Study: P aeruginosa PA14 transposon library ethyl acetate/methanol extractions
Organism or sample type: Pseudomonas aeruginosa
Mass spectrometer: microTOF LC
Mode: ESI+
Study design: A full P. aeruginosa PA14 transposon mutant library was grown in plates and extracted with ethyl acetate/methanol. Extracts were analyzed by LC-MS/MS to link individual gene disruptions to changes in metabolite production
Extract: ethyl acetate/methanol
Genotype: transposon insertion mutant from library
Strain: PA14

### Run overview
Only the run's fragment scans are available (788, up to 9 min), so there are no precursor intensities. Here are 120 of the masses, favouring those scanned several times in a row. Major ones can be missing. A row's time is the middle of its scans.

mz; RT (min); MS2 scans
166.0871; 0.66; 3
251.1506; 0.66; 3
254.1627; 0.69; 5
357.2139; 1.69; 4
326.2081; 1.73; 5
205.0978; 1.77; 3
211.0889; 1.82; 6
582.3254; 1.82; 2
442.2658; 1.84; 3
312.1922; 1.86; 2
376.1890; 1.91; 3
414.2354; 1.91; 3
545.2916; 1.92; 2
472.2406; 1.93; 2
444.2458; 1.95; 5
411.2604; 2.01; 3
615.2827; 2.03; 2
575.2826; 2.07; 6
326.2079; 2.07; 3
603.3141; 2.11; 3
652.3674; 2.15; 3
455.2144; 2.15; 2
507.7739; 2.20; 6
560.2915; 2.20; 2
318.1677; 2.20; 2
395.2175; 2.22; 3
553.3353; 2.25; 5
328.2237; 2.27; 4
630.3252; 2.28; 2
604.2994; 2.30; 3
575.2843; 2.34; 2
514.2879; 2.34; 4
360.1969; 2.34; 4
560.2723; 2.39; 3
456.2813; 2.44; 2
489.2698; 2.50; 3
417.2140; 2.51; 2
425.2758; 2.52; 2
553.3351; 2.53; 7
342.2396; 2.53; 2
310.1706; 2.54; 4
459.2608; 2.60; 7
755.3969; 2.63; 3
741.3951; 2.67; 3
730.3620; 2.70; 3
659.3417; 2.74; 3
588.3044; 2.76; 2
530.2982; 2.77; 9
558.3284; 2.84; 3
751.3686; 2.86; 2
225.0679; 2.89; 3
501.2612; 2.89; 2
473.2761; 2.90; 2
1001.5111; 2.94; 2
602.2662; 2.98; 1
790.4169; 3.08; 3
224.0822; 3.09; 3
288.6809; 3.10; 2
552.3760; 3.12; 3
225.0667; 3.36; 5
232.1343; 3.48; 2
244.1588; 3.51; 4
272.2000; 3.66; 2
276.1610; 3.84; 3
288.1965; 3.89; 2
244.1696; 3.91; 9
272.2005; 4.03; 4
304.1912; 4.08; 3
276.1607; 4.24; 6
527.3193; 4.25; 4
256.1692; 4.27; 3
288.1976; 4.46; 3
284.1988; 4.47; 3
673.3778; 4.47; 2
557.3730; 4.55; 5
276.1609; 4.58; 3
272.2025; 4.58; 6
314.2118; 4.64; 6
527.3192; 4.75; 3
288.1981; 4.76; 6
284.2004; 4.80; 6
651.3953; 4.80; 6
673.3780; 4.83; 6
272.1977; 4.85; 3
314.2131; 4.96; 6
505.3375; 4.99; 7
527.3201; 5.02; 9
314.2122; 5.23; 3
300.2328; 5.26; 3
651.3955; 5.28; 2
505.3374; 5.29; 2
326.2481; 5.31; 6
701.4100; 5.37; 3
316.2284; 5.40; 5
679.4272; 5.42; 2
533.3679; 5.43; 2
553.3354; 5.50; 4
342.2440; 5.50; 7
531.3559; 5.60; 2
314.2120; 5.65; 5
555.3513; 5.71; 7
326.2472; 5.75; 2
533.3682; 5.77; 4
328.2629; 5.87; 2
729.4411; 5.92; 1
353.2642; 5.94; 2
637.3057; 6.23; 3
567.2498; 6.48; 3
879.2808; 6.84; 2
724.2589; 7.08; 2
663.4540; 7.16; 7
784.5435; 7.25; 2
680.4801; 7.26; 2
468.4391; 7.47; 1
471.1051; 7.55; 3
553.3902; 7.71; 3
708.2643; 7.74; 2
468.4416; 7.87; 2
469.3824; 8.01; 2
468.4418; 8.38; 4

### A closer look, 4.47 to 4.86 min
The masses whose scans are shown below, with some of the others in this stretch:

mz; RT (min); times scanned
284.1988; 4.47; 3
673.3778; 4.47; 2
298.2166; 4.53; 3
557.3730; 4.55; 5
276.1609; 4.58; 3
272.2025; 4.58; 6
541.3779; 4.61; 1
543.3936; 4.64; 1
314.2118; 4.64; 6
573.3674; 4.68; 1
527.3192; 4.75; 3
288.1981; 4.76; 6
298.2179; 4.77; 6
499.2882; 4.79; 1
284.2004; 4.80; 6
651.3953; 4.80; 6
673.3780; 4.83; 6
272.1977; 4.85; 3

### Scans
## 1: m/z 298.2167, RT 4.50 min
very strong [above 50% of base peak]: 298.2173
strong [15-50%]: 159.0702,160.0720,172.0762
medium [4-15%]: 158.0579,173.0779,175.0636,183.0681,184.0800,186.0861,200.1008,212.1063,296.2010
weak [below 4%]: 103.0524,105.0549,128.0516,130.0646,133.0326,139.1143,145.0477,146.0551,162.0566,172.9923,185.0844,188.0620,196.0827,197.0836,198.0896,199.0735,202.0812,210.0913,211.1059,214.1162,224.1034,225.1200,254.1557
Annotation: Best ion formula, uncertain: C20H28NO+. This scan alone may not settle the call.

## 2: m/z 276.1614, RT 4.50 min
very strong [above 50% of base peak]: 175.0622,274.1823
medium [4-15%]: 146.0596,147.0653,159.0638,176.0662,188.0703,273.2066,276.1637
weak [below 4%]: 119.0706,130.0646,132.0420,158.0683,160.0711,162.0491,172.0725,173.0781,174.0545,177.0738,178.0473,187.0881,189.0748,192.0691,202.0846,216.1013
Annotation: The ion is C16H22NO3+. This scan alone may not settle the call. Much of the strong signal is not assigned to this ion.

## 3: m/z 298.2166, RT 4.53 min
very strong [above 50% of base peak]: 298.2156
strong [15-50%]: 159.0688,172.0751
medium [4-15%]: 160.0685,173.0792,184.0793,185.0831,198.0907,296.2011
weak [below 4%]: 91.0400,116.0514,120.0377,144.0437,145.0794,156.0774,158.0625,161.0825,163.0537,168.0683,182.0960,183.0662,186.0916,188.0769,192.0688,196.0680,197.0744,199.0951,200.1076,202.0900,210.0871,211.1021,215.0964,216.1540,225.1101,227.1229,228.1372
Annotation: Tentatively CCCCCCCCC=CCc1cc(=O)c2ccccc2[nH]1 or a related isomer (C20H27NO, [M+H]+).
Peak assignments:
298.2156 C20H28NO+ precursor
228.1372 C15H18NO+ (loss of C5H10)
200.1076 C13H14NO+ (loss of C7H14)
198.0907 C13H12NO+ (loss of C7H16)
186.0916 C12H12NO+ (loss of C8H16)
182.0960 C13H12N+ (loss of C7H16O)
172.0751 C11H10NO+ (loss of C9H18)
163.0537 C13H7+
144.0437 C9H6NO+ (loss of C11H22)

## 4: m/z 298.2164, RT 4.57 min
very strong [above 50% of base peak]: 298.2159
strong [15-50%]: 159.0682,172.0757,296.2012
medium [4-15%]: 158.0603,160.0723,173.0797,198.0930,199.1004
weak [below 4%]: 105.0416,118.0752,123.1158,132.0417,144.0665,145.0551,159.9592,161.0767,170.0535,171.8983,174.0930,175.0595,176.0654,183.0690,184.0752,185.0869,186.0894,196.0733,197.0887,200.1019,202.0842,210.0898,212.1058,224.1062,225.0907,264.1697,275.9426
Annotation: Tentatively CCCCCCCCC=CCc1cc(=O)c2ccccc2[nH]1 or a related isomer (C20H27NO, [M+H]+). Likely class: Quinolines and derivatives.
Peak assignments:
298.2159 C20H28NO+ precursor
198.0930 C13H12NO+ (loss of C7H16)
186.0894 C12H12NO+ (loss of C8H16)
184.0752 C12H10NO+ (loss of C8H18)
174.0930 C11H12NO+ (loss of C9H16)
172.0757 C11H10NO+ (loss of C9H18)
158.0603 C10H8NO+ (loss of C10H20)

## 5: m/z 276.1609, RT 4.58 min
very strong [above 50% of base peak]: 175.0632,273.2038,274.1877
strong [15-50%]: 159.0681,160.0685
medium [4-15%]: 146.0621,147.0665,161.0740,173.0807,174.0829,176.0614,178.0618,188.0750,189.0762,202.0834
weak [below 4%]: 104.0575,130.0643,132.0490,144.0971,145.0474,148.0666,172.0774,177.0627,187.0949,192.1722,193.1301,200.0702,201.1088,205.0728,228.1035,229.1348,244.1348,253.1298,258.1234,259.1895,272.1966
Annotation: Likely formula C16H21NO3 ([M+H]+, ion C16H22NO3+). Much of the strong signal is not assigned to this ion.

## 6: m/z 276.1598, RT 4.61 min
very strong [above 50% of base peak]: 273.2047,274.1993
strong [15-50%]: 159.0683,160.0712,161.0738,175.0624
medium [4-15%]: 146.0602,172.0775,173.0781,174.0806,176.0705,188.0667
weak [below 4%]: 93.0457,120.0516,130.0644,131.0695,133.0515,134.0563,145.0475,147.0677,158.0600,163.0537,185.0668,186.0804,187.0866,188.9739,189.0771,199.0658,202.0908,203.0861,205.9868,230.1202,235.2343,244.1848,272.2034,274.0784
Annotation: Best ion formula, uncertain: C16H22NO3+. Much of the strong signal is not assigned to this ion.

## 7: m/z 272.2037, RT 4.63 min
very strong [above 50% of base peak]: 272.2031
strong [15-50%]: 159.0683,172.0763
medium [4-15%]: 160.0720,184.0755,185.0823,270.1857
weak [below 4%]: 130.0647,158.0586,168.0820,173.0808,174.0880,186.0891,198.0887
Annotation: Likely 2-Nonylquinolin-4(1h)-One, CCCCCCCCCc1cc(=O)c2ccccc2[nH]1 or a close isomer (C18H25NO, [M+H]+).
Peak assignments:
272.2031 C18H26NO+ precursor
186.0891 C12H12NO+ (loss of C6H14)
172.0763 C11H10NO+ (loss of C7H16)
Possible structures for C18H25NO [M+H]+ (probability):
2-Nonylquinolin-4(1h)-One, CCCCCCCCCc1cc(=O)c2ccccc2[nH]1: 0.33
3-methyl-2-octyl-1H-quinolin-4-one, CCCCCCCCc1[nH]c2ccccc2c(=O)c1C: 0.04
none of these: 0.63

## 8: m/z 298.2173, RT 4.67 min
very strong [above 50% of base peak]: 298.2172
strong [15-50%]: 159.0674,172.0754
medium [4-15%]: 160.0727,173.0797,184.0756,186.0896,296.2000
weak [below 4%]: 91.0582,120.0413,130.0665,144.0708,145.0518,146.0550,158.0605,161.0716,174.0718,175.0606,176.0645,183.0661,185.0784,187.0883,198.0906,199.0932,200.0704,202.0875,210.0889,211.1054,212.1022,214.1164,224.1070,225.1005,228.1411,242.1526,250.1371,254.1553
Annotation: Tentatively CCCCCCCCC=CCc1cc(=O)c2ccccc2[nH]1 or a related isomer (C20H27NO, [M+H]+). Likely class: Quinolines and derivatives.
Peak assignments:
298.2172 C20H28NO+ precursor
198.0906 C13H12NO+ (loss of C7H16)
186.0896 C12H12NO+ (loss of C8H16)
184.0756 C12H10NO+ (loss of C8H18)
172.0754 C11H10NO+ (loss of C9H18)

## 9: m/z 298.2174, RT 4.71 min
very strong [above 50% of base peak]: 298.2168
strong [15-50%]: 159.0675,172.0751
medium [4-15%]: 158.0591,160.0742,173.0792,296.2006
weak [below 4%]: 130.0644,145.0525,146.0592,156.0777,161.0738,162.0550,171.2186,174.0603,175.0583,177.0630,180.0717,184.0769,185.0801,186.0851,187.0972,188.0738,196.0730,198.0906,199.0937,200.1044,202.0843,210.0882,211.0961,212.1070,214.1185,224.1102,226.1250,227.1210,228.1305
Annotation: Tentatively CCCCCCCCC=CCc1cc(=O)c2ccccc2[nH]1 or a related isomer (C20H27NO, [M+H]+).
Peak assignments:
298.2168 C20H28NO+ precursor
226.1250 C15H16NO+ (loss of C5H12)
212.1070 C14H14NO+ (loss of C6H14)
198.0906 C13H12NO+ (loss of C7H16)
184.0769 C12H10NO+ (loss of C8H18)
172.0751 C11H10NO+ (loss of C9H18)
160.0742 C10H10NO+ (loss of C10H18)
158.0591 C10H8NO+ (loss of C10H20)
146.0592 C9H8NO+ (loss of C11H20)

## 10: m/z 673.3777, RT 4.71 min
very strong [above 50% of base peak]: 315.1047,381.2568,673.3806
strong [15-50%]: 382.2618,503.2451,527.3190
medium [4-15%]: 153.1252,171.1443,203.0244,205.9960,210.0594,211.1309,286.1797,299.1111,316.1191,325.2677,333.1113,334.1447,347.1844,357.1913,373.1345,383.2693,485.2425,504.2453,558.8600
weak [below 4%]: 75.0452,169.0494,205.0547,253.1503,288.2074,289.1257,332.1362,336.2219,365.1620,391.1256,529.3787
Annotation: Tentatively Rha-Rha-C10-C10, CCCCCCCC(CC(=O)O)OC(=O)CC(CCCCCCC)OC1OC(C)C(O)C(O)C1OC1OC(C)C(O)C(O)C1O or a related isomer (C32H58O13, [M+Na]+).
Peak assignments:
673.3806 C32H58NaO13+ precursor
529.3787 C29H53O8+ (loss of C3H5NaO5)
527.3190 C26H48NaO9+ (loss of C6H10O4)
381.2568 C20H38NaO5+
373.1345 C13H25O12+
365.1620 C19H25O7+
325.2677 C18H38NaO3+
169.0494 C8H9O4+
153.1252 C8H18NaO+
75.0452 C3H7O2+

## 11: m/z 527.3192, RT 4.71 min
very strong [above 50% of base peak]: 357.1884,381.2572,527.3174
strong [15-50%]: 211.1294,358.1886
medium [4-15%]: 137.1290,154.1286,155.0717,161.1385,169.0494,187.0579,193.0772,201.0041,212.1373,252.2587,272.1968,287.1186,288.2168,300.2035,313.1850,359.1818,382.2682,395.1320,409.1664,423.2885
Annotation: Likely Rha-C10-C10, CCCCCCCC(CC(=O)O)OC(=O)CC(CCCCCCC)OC1OC(C)C(O)C(O)C1O or a close isomer (C26H48O9, [M+Na]+).
Peak assignments:
527.3174 C26H48NaO9+ precursor
381.2572 C20H38NaO5+ (loss of C6H10O4)
313.1850 C13H29O8+
211.1294 C10H20NaO3+
201.0041 C7H5O7+
169.0494 C8H9O4+
155.0717 C8H11O3+

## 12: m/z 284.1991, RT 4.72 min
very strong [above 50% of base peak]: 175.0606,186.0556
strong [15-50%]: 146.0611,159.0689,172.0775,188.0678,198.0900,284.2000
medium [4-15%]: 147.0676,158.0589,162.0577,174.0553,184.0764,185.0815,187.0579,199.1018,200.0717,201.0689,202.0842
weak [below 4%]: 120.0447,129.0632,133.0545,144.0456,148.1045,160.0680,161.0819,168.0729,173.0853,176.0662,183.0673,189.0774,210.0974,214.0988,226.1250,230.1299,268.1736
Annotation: Probably not a sample metabolite as such: calcium adduct ion, CaC13H30N3O+.

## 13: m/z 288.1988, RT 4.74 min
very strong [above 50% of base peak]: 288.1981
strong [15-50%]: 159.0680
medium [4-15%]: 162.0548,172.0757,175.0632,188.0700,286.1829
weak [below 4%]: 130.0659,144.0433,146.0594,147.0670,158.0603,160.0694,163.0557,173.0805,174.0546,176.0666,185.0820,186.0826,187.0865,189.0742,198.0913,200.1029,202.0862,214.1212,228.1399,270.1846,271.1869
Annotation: Best ion formula, uncertain: C18H26NO2+. This scan alone may not settle the call.
Peak assignments:
288.1981 C18H26NO2+ precursor
270.1846 C18H24NO+ (loss of H2O)
214.1212 C14H16NO+ (loss of C4H10O)
188.0700 C11H10NO2+ (loss of C7H16)
172.0757 C11H10NO+ (loss of C7H16O)
162.0548 C9H8NO2+ (loss of C9H18)
158.0603 C10H8NO+ (loss of C8H18O)
146.0594 C9H8NO+ (loss of C9H18O)

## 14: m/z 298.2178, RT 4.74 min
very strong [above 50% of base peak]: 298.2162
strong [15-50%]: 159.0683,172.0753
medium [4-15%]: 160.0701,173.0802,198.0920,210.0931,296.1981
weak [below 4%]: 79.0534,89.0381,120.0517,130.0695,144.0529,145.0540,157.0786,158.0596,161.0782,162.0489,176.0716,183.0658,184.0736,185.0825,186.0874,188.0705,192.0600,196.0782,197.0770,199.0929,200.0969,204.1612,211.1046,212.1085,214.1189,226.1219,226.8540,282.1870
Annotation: Tentatively CCCCCCCCC=CCc1cc(=O)c2ccccc2[nH]1 or a related isomer (C20H27NO, [M+H]+).
Peak assignments:
298.2162 C20H28NO+ precursor
226.1219 C15H16NO+ (loss of C5H12)
212.1085 C14H14NO+ (loss of C6H14)
198.0920 C13H12NO+ (loss of C7H16)
172.0753 C11H10NO+ (loss of C9H18)
158.0596 C10H8NO+ (loss of C10H20)

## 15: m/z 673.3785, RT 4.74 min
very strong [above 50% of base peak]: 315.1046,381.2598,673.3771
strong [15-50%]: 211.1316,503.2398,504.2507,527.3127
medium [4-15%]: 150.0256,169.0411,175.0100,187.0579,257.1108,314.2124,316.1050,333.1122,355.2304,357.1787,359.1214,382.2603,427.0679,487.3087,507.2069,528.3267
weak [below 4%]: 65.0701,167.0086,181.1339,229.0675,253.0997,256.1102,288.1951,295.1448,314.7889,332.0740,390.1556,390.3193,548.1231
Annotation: Tentatively Rha-Rha-C10-C10, CCCCCCCC(CC(=O)O)OC(=O)CC(CCCCCCC)OC1OC(C)C(O)C(O)C1OC1OC(C)C(O)C(O)C1O or a related isomer (C32H58O13, [M+Na]+).
Peak assignments:
673.3771 C32H58NaO13+ precursor
527.3127 C26H48NaO9+ (loss of C6H10O4)

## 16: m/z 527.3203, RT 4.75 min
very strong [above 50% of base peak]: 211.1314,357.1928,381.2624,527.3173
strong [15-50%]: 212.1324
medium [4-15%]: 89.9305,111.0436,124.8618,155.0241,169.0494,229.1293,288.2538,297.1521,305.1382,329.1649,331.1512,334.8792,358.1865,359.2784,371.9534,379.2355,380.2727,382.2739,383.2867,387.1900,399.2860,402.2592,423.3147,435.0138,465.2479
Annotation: Likely Rha-C10-C10, CCCCCCCC(CC(=O)O)OC(=O)CC(CCCCCCC)OC1OC(C)C(O)C(O)C1O or a close isomer (C26H48O9, [M+Na]+).
Peak assignments:
527.3173 C26H48NaO9+ precursor
423.3147 C25H43O5+
379.2355 C18H35O8+ (loss of C8H13NaO)
359.2784 C20H39O5+ (loss of C6H9NaO4)
357.1928 C18H29O7+
297.1521 C12H25O8+
169.0494 C8H9O4+
111.0436 C6H7O2+

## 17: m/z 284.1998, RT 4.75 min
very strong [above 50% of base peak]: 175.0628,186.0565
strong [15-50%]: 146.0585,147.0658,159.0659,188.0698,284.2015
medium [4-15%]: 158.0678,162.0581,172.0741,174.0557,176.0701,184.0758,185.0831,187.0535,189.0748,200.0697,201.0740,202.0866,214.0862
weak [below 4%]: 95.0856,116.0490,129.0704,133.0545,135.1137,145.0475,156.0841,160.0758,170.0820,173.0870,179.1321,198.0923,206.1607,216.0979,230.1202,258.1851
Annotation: Probably not a sample metabolite as such: calcium adduct ion, CaC13H30N3O+.

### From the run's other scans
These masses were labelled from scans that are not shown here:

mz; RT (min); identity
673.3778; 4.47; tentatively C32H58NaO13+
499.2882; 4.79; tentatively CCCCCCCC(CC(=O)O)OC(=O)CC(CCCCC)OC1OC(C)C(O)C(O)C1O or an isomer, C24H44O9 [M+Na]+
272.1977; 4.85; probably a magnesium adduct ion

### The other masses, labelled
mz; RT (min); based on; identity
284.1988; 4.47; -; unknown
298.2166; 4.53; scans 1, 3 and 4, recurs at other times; tentatively CCCCCCCCC=CCc1cc(=O)c2ccccc2[nH]1 or an isomer, C20H27NO [M+H]+ (perhaps background, or a peak's tail)
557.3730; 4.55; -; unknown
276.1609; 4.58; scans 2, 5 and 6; probably C16H21NO3 [M+H]+ (the spectrum may be mixed)
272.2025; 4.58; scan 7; likely 2-Nonylquinolin-4(1h)-One or an isomer, C18H25NO [M+H]+
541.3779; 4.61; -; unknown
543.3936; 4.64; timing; probably [2M+H]+ of the molecule that gives 272.2025 (likely 2-Nonylquinolin-4(1h)-One or an isomer)
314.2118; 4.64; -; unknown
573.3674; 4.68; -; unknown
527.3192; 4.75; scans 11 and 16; likely Rha-C10-C10 or an isomer, C26H48O9 [M+Na]+
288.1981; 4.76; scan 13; tentatively C18H26NO2+
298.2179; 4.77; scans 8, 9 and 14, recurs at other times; tentatively CCCCCCCCC=CCc1cc(=O)c2ccccc2[nH]1 or an isomer, C20H27NO [M+H]+ (perhaps background, or a peak's tail)
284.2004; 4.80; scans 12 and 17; probably a calcium adduct ion
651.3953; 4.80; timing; probably [M+H]+ of the molecule that gives 673.3780 (tentatively Rha-Rha-C10-C10 or an isomer)
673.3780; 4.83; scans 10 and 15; tentatively Rha-Rha-C10-C10 or an isomer, C32H58O13 [M+Na]+

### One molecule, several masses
- At 4.58 min, 2 masses probably come from one molecule, likely 2-Nonylquinolin-4(1h)-One or an isomer (C18H25NO): 272.2025 [M+H]+ and 543.3936 [2M+H]+.
- At 4.83 min, 2 masses probably come from one molecule, tentatively Rha-Rha-C10-C10 or an isomer (C32H58O13): 673.3780 [M+Na]+ and 651.3953 [M+H]+.